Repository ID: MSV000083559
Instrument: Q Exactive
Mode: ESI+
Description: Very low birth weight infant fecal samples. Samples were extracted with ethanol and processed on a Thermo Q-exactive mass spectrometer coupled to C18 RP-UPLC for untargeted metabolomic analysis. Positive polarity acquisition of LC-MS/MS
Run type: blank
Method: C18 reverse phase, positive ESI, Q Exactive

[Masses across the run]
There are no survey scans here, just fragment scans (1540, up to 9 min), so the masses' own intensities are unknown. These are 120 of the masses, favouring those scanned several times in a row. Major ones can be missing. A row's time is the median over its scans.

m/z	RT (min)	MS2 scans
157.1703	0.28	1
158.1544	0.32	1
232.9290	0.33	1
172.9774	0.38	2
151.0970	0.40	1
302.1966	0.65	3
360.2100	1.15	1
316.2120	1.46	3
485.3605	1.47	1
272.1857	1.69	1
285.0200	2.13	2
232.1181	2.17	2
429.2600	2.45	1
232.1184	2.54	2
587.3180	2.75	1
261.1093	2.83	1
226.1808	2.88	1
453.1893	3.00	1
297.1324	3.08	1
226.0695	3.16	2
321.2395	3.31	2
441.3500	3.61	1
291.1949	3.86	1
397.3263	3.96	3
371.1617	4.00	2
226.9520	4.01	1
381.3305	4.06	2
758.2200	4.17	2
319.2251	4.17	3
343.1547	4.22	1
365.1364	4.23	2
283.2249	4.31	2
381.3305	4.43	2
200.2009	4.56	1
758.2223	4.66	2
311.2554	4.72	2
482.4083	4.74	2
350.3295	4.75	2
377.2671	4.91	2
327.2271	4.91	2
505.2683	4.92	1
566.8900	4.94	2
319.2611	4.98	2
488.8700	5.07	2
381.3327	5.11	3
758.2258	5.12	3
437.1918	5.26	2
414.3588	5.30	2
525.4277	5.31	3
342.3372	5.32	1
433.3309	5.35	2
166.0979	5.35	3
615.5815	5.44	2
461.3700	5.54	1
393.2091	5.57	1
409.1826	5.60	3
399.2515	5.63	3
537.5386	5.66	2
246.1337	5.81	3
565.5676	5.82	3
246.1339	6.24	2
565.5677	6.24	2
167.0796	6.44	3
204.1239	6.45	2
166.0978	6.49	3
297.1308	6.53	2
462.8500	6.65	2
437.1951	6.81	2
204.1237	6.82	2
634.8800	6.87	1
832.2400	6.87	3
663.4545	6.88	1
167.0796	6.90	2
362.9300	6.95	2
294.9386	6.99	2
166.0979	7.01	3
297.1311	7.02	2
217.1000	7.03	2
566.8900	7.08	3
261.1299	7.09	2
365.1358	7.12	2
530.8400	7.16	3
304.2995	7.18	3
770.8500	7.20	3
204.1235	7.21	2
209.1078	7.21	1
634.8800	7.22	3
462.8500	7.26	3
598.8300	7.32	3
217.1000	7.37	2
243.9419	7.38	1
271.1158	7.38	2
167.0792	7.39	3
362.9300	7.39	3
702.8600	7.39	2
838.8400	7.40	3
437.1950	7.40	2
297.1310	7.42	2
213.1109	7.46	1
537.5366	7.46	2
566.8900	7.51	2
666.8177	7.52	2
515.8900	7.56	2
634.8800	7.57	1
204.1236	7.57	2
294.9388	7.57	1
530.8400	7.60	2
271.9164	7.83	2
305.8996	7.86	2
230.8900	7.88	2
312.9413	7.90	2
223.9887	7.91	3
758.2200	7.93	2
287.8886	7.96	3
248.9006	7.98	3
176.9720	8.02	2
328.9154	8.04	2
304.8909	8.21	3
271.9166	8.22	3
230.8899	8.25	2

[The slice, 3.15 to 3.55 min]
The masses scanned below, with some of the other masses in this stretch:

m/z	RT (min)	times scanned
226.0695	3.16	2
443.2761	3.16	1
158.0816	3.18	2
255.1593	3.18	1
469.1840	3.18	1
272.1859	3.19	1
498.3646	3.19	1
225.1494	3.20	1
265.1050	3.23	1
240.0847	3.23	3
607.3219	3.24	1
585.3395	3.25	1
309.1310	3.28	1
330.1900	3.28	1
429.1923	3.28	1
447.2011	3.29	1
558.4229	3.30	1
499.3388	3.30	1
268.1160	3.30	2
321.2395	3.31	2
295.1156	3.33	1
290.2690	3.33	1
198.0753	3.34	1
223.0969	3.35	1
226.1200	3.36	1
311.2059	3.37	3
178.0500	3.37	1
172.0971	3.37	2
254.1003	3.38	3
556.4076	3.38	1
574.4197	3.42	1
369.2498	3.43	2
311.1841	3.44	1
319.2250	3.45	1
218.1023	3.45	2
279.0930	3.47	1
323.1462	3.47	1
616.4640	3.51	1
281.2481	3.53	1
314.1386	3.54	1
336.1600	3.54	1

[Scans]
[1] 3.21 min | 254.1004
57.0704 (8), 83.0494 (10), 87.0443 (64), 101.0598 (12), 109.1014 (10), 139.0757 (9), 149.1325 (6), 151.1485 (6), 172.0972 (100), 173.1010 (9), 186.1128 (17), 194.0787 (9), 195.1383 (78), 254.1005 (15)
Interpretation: Likely formula C10H17NO5 ([M+Na]+, ion C10H17NNaO5+). Confidence 0.74.
Candidates for C10H17NO5 [M+Na]+, with the chance of each: 2-[acetyl(2-acetyloxyethyl)amino]ethyl acetate, CC(=O)OCCN(CCOC(C)=O)C(C)=O (38%) | other (62%)
Assigned peaks: m/z 57.0704 C4H9+ | m/z 83.0494 C5H7O+ | m/z 87.0443 C4H7O2+ | m/z 101.0598 C5H9O2+ | m/z 109.1014 C8H13+ | m/z 139.0757 C8H11O2+ | m/z 172.0972 C8H14NO3+ (C2H3NaO2 lost) | m/z 186.1128 C9H16NO3+ (CHNaO2 lost) | m/z 194.0787 C8H13NNaO3+ (C2H4O2 lost) | m/z 254.1005 C10H17NNaO5+ (precursor)

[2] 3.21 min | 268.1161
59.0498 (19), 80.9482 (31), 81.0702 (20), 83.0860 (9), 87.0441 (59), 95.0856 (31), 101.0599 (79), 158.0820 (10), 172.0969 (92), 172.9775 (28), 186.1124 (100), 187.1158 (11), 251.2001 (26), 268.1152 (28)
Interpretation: Fragments with one fitting formula: 158.0820 C7H12NO3+, 101.0599 C5H9O2+, 95.0856 C7H11+, 87.0441 C4H7O2+, 83.0860 C6H11+, 81.0702 C6H9+, 59.0498 C3H7O+.

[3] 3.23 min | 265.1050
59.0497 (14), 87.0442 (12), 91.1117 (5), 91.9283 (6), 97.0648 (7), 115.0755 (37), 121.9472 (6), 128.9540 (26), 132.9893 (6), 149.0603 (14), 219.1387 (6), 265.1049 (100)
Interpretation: Fragments with one fitting formula: 115.0755 C6H11O2+, 87.0442 C4H7O2+, 59.0497 C3H7O+.

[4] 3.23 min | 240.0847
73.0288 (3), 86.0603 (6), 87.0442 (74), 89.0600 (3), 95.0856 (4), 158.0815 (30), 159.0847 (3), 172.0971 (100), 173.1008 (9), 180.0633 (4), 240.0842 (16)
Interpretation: Likely formula C9H15NO5 ([M+Na]+, ion C9H15NNaO5+). This ion alone may not settle the call. Confidence 0.76.
Assigned peaks: m/z 86.0603 C4H8NO+ | m/z 87.0442 C4H7O2+ | m/z 158.0815 C7H12NO3+ (C2H3NaO2 lost) | m/z 172.0971 C8H14NO3+ (CHNaO2 lost) | m/z 240.0842 C9H15NNaO5+ (precursor)

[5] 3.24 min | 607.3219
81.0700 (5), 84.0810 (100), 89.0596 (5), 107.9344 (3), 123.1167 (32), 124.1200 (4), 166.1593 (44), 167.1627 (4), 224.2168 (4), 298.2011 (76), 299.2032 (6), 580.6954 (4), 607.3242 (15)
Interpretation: Formula candidates: C31H47N2O10+, score 0.09. Fragments with one fitting formula: 166.1593 C11H20N+, 123.1167 C9H15+, 84.0810 C5H10N+. Commonly read as 84.0810 (lysine or pipecolate immonium), though other structures fit.

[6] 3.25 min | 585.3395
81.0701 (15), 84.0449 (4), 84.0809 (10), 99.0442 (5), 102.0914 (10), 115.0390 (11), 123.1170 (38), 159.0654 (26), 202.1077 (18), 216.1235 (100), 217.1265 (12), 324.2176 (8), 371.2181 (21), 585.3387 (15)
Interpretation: Tentative composition C29H49N2O10+. Confidence 0.58.
Assigned peaks: m/z 81.0701 C6H9+ | m/z 84.0449 C4H6NO+ | m/z 84.0809 C5H10N+ | m/z 99.0442 C5H7O2+ | m/z 102.0914 C5H12NO+ | m/z 115.0390 C5H7O3+ | m/z 123.1170 C9H15+ | m/z 159.0654 C7H11O4+ | m/z 202.1077 C9H16NO4+ | m/z 216.1235 C10H18NO4+ | m/z 324.2176 C18H30NO4+ | m/z 371.2181 C18H31N2O6+ | m/z 585.3387 C29H49N2O10+ (precursor)

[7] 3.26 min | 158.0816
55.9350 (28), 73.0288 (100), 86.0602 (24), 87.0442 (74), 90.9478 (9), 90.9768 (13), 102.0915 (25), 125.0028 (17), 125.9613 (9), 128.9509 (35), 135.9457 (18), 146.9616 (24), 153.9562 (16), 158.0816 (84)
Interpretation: Composition C7H12NO3+; not identified further. Possibly formed in the source. Confidence 0.91.
Assigned peaks: m/z 73.0288 C3H5O2+ (C4H7NO lost) | m/z 86.0602 C4H8NO+ (C3H4O2 lost) | m/z 87.0442 C4H7O2+ (C3H5NO lost) | m/z 102.0915 C5H12NO+ (C2O2 lost) | m/z 158.0816 C7H12NO3+ (precursor)

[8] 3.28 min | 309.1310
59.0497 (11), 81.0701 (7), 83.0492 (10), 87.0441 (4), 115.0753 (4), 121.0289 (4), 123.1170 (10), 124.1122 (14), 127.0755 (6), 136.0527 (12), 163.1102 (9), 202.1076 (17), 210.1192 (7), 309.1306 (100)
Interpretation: Fragments with one fitting formula: 124.1122 C8H14N+, 123.1170 C9H15+, 87.0441 C4H7O2+, 83.0492 C5H7O+, 81.0701 C6H9+, 59.0497 C3H7O+.

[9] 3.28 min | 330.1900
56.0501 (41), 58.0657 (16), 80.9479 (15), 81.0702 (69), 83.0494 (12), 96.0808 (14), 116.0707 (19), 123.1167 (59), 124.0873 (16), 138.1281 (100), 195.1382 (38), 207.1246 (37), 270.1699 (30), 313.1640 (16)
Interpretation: Likely formula C16H27NO6 ([M+H]+, ion C16H28NO6+). Confidence 0.80.
Assigned peaks: m/z 56.0501 C3H6N+ | m/z 58.0657 C3H8N+ | m/z 81.0702 C6H9+ | m/z 83.0494 C5H7O+ | m/z 96.0808 C6H10N+ | m/z 116.0707 C5H10NO2+ | m/z 123.1167 C9H15+ | m/z 138.1281 C9H16N+ | m/z 195.1382 C12H19O2+ | m/z 207.1246 C12H17NO2+• | m/z 270.1699 C14H24NO4+ (C2H4O2 lost) | m/z 313.1640 C16H25O6+ (NH3 lost)

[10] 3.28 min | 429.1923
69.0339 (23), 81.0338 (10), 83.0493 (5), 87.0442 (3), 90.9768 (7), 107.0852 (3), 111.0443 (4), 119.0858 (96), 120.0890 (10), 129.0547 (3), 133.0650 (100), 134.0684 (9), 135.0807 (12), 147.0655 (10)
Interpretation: Composition C24H29O7+; not identified further. Confidence 0.94.
Assigned peaks: m/z 69.0339 C4H5O+ | m/z 81.0338 C5H5O+ | m/z 83.0493 C5H7O+ | m/z 119.0858 C9H11+ | m/z 133.0650 C9H9O+ | m/z 135.0807 C9H11O+ | m/z 147.0655 C6H11O4+

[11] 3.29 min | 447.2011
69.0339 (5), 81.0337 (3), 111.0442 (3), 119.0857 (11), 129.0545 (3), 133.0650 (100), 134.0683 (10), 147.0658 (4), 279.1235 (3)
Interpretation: Likely formula C24H30O8 ([M+H]+, ion C24H31O8+). Confidence 0.89. Likely class: Benzene and substituted derivatives.
Assigned peaks: m/z 69.0339 C4H5O+ | m/z 119.0857 C9H11+ | m/z 133.0650 C9H9O+ | m/z 147.0658 C6H11O4+

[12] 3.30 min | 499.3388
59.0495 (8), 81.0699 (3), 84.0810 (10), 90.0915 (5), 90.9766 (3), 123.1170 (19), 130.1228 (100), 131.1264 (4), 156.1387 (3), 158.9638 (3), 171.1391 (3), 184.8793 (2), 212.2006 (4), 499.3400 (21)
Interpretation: Formula candidates: C26H47N2O7+, score 0.30. Fragments with one fitting formula: 130.1228 C7H16NO+, 123.1170 C9H15+, 84.0810 C5H10N+, 59.0495 C3H7O+.

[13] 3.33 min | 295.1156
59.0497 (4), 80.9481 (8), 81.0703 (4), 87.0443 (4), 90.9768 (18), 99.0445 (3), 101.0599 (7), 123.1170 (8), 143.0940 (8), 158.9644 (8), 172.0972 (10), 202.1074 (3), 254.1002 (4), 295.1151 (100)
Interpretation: Tentative composition C13H20NaO6+. This ion alone may not settle the call.

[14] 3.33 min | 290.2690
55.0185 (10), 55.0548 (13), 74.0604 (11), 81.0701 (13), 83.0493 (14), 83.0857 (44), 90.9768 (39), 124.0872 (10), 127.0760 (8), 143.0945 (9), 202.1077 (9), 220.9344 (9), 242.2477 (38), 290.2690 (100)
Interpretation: Tentative composition C16H36NO3+. This ion alone may not settle the call. Confidence 0.75.
Assigned peaks: m/z 55.0185 C3H3O+ | m/z 55.0548 C4H7+ | m/z 74.0604 C3H8NO+ | m/z 81.0701 C6H9+ | m/z 83.0493 C5H7O+ | m/z 83.0857 C6H11+ | m/z 127.0760 C7H11O2+ | m/z 242.2477 C15H32NO+ (CH4O2 lost) | m/z 290.2690 C16H36NO3+ (precursor)

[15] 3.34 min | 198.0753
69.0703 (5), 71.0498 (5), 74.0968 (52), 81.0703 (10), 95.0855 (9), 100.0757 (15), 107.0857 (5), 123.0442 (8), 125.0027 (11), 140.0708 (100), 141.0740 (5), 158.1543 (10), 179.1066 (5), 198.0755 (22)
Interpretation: Likely formula C9H11NO4 ([M+H]+, ion C9H12NO4+). Confidence 0.77.
Assigned peaks: m/z 69.0703 C5H9+ | m/z 71.0498 C4H7O+ | m/z 81.0703 C6H9+ | m/z 95.0855 C7H11+ | m/z 100.0757 C5H10NO+ (C4H2O3 lost) | m/z 107.0857 C8H11+ (CHNO4 lost) | m/z 123.0442 C7H7O2+ (C2H5NO2 lost) | m/z 140.0708 C7H10NO2+ (C2H2O2 lost) | m/z 198.0755 C9H12NO4+ (precursor)

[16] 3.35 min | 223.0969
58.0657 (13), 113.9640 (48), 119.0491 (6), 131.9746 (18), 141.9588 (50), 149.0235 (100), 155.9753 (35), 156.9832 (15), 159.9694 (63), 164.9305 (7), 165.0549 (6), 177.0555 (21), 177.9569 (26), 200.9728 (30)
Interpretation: Best structure, with high confidence: Diethyl phthalate, CCOC(=O)c1ccccc1C(=O)OCC (C12H14O4, [M+H]+). Much of the strong signal is not assigned to this ion.

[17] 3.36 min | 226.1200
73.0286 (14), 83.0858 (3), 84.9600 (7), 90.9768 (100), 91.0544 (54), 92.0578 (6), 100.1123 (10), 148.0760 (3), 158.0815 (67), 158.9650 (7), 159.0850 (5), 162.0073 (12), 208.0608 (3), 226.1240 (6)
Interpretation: Fragments with one fitting formula: 158.0815 C7H12NO3+, 100.1123 C6H14N+, 91.0544 C7H7+, 73.0286 C3H5O2+. Commonly read as 91.0544 (benzyl or tropylium), though other structures fit.

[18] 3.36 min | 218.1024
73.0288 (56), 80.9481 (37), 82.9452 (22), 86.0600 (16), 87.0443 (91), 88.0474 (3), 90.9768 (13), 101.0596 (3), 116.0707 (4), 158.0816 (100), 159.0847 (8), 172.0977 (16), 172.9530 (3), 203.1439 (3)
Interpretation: Likely formula C9H15NO5 ([M+H]+, ion C9H16NO5+). Confidence 0.82.
Assigned peaks: m/z 73.0288 C3H5O2+ | m/z 86.0600 C4H8NO+ | m/z 87.0443 C4H7O2+ | m/z 116.0707 C5H10NO2+ | m/z 158.0816 C7H12NO3+ (C2H4O2 lost) | m/z 172.0977 C8H14NO3+ (CH2O2 lost)

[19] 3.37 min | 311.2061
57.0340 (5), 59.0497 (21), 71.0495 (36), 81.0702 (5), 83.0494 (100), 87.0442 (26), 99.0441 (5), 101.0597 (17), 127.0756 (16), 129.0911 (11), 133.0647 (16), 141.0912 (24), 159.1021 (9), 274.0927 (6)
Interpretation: Tentative composition C14H31O7+. Confidence 0.64.
Candidates for C14H30O7 [M+H]+, with the chance of each: CC(O)COCC(CO)(COCC(C)O)COCC(C)O (15%) | other (85%)
Assigned peaks: m/z 57.0340 C3H5O+ | m/z 59.0497 C3H7O+ | m/z 71.0495 C4H7O+ | m/z 81.0702 C6H9+ | m/z 83.0494 C5H7O+ | m/z 87.0442 C4H7O2+ | m/z 99.0441 C5H7O2+ | m/z 101.0597 C5H9O2+ | m/z 127.0756 C7H11O2+ | m/z 129.0911 C7H13O2+ | m/z 133.0647 C9H9O+ | m/z 141.0912 C8H13O2+ | m/z 159.1021 C8H15O3+

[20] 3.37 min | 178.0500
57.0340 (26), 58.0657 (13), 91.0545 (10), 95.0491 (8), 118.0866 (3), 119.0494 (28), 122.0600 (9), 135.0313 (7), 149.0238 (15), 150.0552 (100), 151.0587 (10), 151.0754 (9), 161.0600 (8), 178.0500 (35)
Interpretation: Composition C9H8NO3+; not identified further. Confidence 1.00.
Assigned peaks: m/z 57.0340 C3H5O+ | m/z 91.0545 C7H7+ (C2HNO3 lost) | m/z 95.0491 C6H7O+ (C3HNO2 lost) | m/z 119.0494 C8H7O+ (CHNO2 lost) | m/z 122.0600 C7H8NO+ (C2O2 lost) | m/z 149.0238 C8H5O3+ (CH3N lost) | m/z 150.0552 C8H8NO2+ (CO lost) | m/z 178.0500 C9H8NO3+ (precursor)

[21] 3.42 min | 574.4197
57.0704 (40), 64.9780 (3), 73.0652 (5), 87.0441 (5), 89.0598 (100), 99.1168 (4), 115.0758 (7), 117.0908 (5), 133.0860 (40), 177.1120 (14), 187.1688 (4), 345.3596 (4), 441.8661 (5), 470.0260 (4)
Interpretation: [M+NH4]+ of C27H56O11; best candidate, uncertain: CCCCCCCOCCOCCOCCOCCOCCOCCOCCOCCOCCOCCO. Confidence 0.63. Likely class: Organooxygen compounds.
Candidates for C27H56O11 [M+NH4]+, with the chance of each: CCCCCCCOCCOCCOCCOCCOCCOCCOCCOCCOCCOCCO (63%) | other (37%)
Assigned peaks: m/z 57.0704 C4H9+ | m/z 73.0652 C4H9O+ | m/z 87.0441 C4H7O2+ | m/z 89.0598 C4H9O2+ | m/z 99.1168 C7H15+ | m/z 115.0758 C6H11O2+ | m/z 117.0908 C6H13O2+ | m/z 133.0860 C6H13O3+ | m/z 177.1120 C8H17O4+

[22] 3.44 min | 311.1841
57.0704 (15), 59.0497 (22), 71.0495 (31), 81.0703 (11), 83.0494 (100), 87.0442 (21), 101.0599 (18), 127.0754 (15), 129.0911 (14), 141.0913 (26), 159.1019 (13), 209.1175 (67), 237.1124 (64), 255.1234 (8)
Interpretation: Likely formula C17H26O5 ([M+H]+, ion C17H27O5+). This scan alone may not settle the call. Confidence 0.76.
Assigned peaks: m/z 57.0704 C4H9+ | m/z 59.0497 C3H7O+ | m/z 71.0495 C4H7O+ | m/z 81.0703 C6H9+ | m/z 83.0494 C5H7O+ | m/z 87.0442 C4H7O2+ | m/z 101.0599 C5H9O2+ | m/z 127.0754 C7H11O2+ | m/z 129.0911 C7H13O2+ | m/z 141.0913 C8H13O2+ | m/z 159.1019 C8H15O3+ | m/z 209.1175 C12H17O3+ | m/z 237.1124 C13H17O4+ (C4H10O lost) | m/z 255.1234 C13H19O5+ (C4H8 lost)

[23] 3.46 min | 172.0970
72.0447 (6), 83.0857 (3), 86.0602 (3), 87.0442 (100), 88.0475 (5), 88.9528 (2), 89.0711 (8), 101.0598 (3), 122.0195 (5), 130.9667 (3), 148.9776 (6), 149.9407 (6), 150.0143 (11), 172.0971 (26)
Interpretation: Tentative composition C8H14NO3+. Confidence 0.72.
Assigned peaks: m/z 72.0447 C3H6NO+ | m/z 87.0442 C4H7O2+ (C4H7NO lost) | m/z 172.0971 C8H14NO3+ (precursor)

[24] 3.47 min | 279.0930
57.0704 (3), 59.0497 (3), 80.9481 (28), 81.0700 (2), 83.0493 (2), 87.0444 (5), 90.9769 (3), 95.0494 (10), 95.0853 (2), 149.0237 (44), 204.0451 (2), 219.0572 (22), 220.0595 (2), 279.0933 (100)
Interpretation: Composition C18H16OP+; not identified further.

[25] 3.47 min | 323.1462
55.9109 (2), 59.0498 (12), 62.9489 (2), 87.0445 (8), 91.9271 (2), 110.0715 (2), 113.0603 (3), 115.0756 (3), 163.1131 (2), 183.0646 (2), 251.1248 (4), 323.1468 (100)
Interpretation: Formula candidates: C13H19N6O4+, score 0.20; C12H23N2O8+, score 0.10. Fragments with one fitting formula: 115.0756 C6H11O2+, 113.0603 C6H9O2+, 110.0715 C5H8N3+, 87.0445 C4H7O2+, 59.0498 C3H7O+. Commonly read as 110.0715 (histidine immonium), though other structures fit.

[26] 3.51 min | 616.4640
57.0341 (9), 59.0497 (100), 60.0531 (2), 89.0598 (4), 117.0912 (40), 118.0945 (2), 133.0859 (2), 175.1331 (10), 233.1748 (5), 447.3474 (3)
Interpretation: [M+NH4]+ of C30H62O11, probably PPG (10), CC(O)COC(C)COC(C)COC(C)COC(C)COC(C)COC(C)COC(C)COC(C)COC(C)CO. Confidence 0.81. Likely class: Organooxygen compounds.
Candidates for C30H62O11 [M+NH4]+, with the chance of each: PPG (10), CC(O)COC(C)COC(C)COC(C)COC(C)COC(C)COC(C)COC(C)COC(C)COC(C)CO (81%) | CC(O)COC(C)COC(C)COC(C)COC(C)COCC(C)OCC(C)OCC(C)OCC(C)OCC(C)O (6%) | other (13%)
Assigned peaks: m/z 57.0341 C3H5O+ | m/z 59.0497 C3H7O+ | m/z 89.0598 C4H9O2+ from *COC(C)CO | m/z 117.0912 C6H13O2+ | m/z 175.1331 C9H19O3+ | m/z 233.1748 C12H25O4+

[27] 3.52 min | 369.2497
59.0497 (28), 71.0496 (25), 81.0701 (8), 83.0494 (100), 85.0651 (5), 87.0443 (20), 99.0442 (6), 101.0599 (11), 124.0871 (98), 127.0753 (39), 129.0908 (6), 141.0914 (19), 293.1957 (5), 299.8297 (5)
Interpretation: Formula candidates: C18H33N4O4+, score 0.52. Top candidate: [M+H]+ of C18H32N4O4. Assuming C18H33N4O4+: peaks explained: 141.0914 C8H13O2+, 129.0908 C7H13O2+, 127.0753 C7H11O2+, 124.0871 C6H10N3+, 101.0599 C5H9O2+, 99.0442 C5H7O2+, 87.0443 C4H7O2+, 85.0651 C5H9O+, 83.0494 C5H7O+, 81.0701 C6H9+, 71.0496 C4H7O+, 59.0497 C3H7O+.

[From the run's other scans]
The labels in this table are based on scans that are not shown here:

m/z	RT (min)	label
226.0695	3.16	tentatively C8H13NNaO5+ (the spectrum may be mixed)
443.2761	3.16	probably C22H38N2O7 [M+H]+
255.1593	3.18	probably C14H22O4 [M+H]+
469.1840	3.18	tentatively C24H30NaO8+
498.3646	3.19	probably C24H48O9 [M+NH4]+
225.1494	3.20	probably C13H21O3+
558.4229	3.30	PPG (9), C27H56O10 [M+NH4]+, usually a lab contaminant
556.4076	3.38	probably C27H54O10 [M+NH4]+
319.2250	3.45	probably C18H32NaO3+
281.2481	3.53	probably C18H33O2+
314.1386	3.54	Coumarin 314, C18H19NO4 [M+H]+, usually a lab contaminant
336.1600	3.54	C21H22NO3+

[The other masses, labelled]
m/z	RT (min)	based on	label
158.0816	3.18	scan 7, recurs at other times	probably C7H12NO3+ (perhaps background, or a peak's tail)
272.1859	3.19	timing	probably [M+NH4]+ of the molecule that gives 255.1593 (C14H22O4)
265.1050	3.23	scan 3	no label
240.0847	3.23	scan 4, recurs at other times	probably C9H15NO5 [M+Na]+ (perhaps background, or a peak's tail)
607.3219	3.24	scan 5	no label
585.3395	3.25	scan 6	tentatively C29H49N2O10+
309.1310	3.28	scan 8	no label
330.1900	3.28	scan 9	probably C16H27NO6 [M+H]+
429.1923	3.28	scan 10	C24H29O7+
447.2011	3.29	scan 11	probably C24H30O8 [M+H]+
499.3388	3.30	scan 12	no label
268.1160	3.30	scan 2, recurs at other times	no label (perhaps background, or a peak's tail)
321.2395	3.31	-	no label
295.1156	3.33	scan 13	tentatively C13H20NaO6+
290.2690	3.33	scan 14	tentatively C16H36NO3+
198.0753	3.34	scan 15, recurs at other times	probably C9H11NO4 [M+H]+ (perhaps background, or a peak's tail)
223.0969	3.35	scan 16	likely Diethyl phthalate, C12H14O4 [M+H]+ (the spectrum may be mixed), usually a lab contaminant
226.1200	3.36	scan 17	no label
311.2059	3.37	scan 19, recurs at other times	tentatively C14H31O7+ (perhaps background, or a peak's tail)
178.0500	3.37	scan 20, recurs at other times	C9H8NO3+ (perhaps background, or a peak's tail)
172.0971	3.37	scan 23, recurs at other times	tentatively C8H14NO3+ (perhaps background, or a peak's tail)
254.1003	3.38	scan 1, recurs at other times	probably C10H17NO5 [M+Na]+ (perhaps background, or a peak's tail)
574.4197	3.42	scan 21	tentatively CCCCCCCOCCOCCOCCOCCOCCOCCOCCOCCOCCOCCO, C27H56O11 [M+NH4]+, usually a lab contaminant
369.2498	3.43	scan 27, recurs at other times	no label (perhaps background, or a peak's tail)
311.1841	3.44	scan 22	probably C17H26O5 [M+H]+
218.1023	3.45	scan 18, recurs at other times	probably C9H15NO5 [M+H]+ (perhaps background, or a peak's tail)
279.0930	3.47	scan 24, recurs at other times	probably C18H16OP+ (perhaps background, or a peak's tail)
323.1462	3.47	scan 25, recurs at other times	no label (perhaps background, or a peak's tail)
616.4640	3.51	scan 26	likely PPG (10), C30H62O11 [M+NH4]+, usually a lab contaminant

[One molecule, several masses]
- At 3.18 min, 2 masses probably come from one molecule, C14H22O4: 255.1593 [M+H]+ and 272.1859 [M+NH4]+.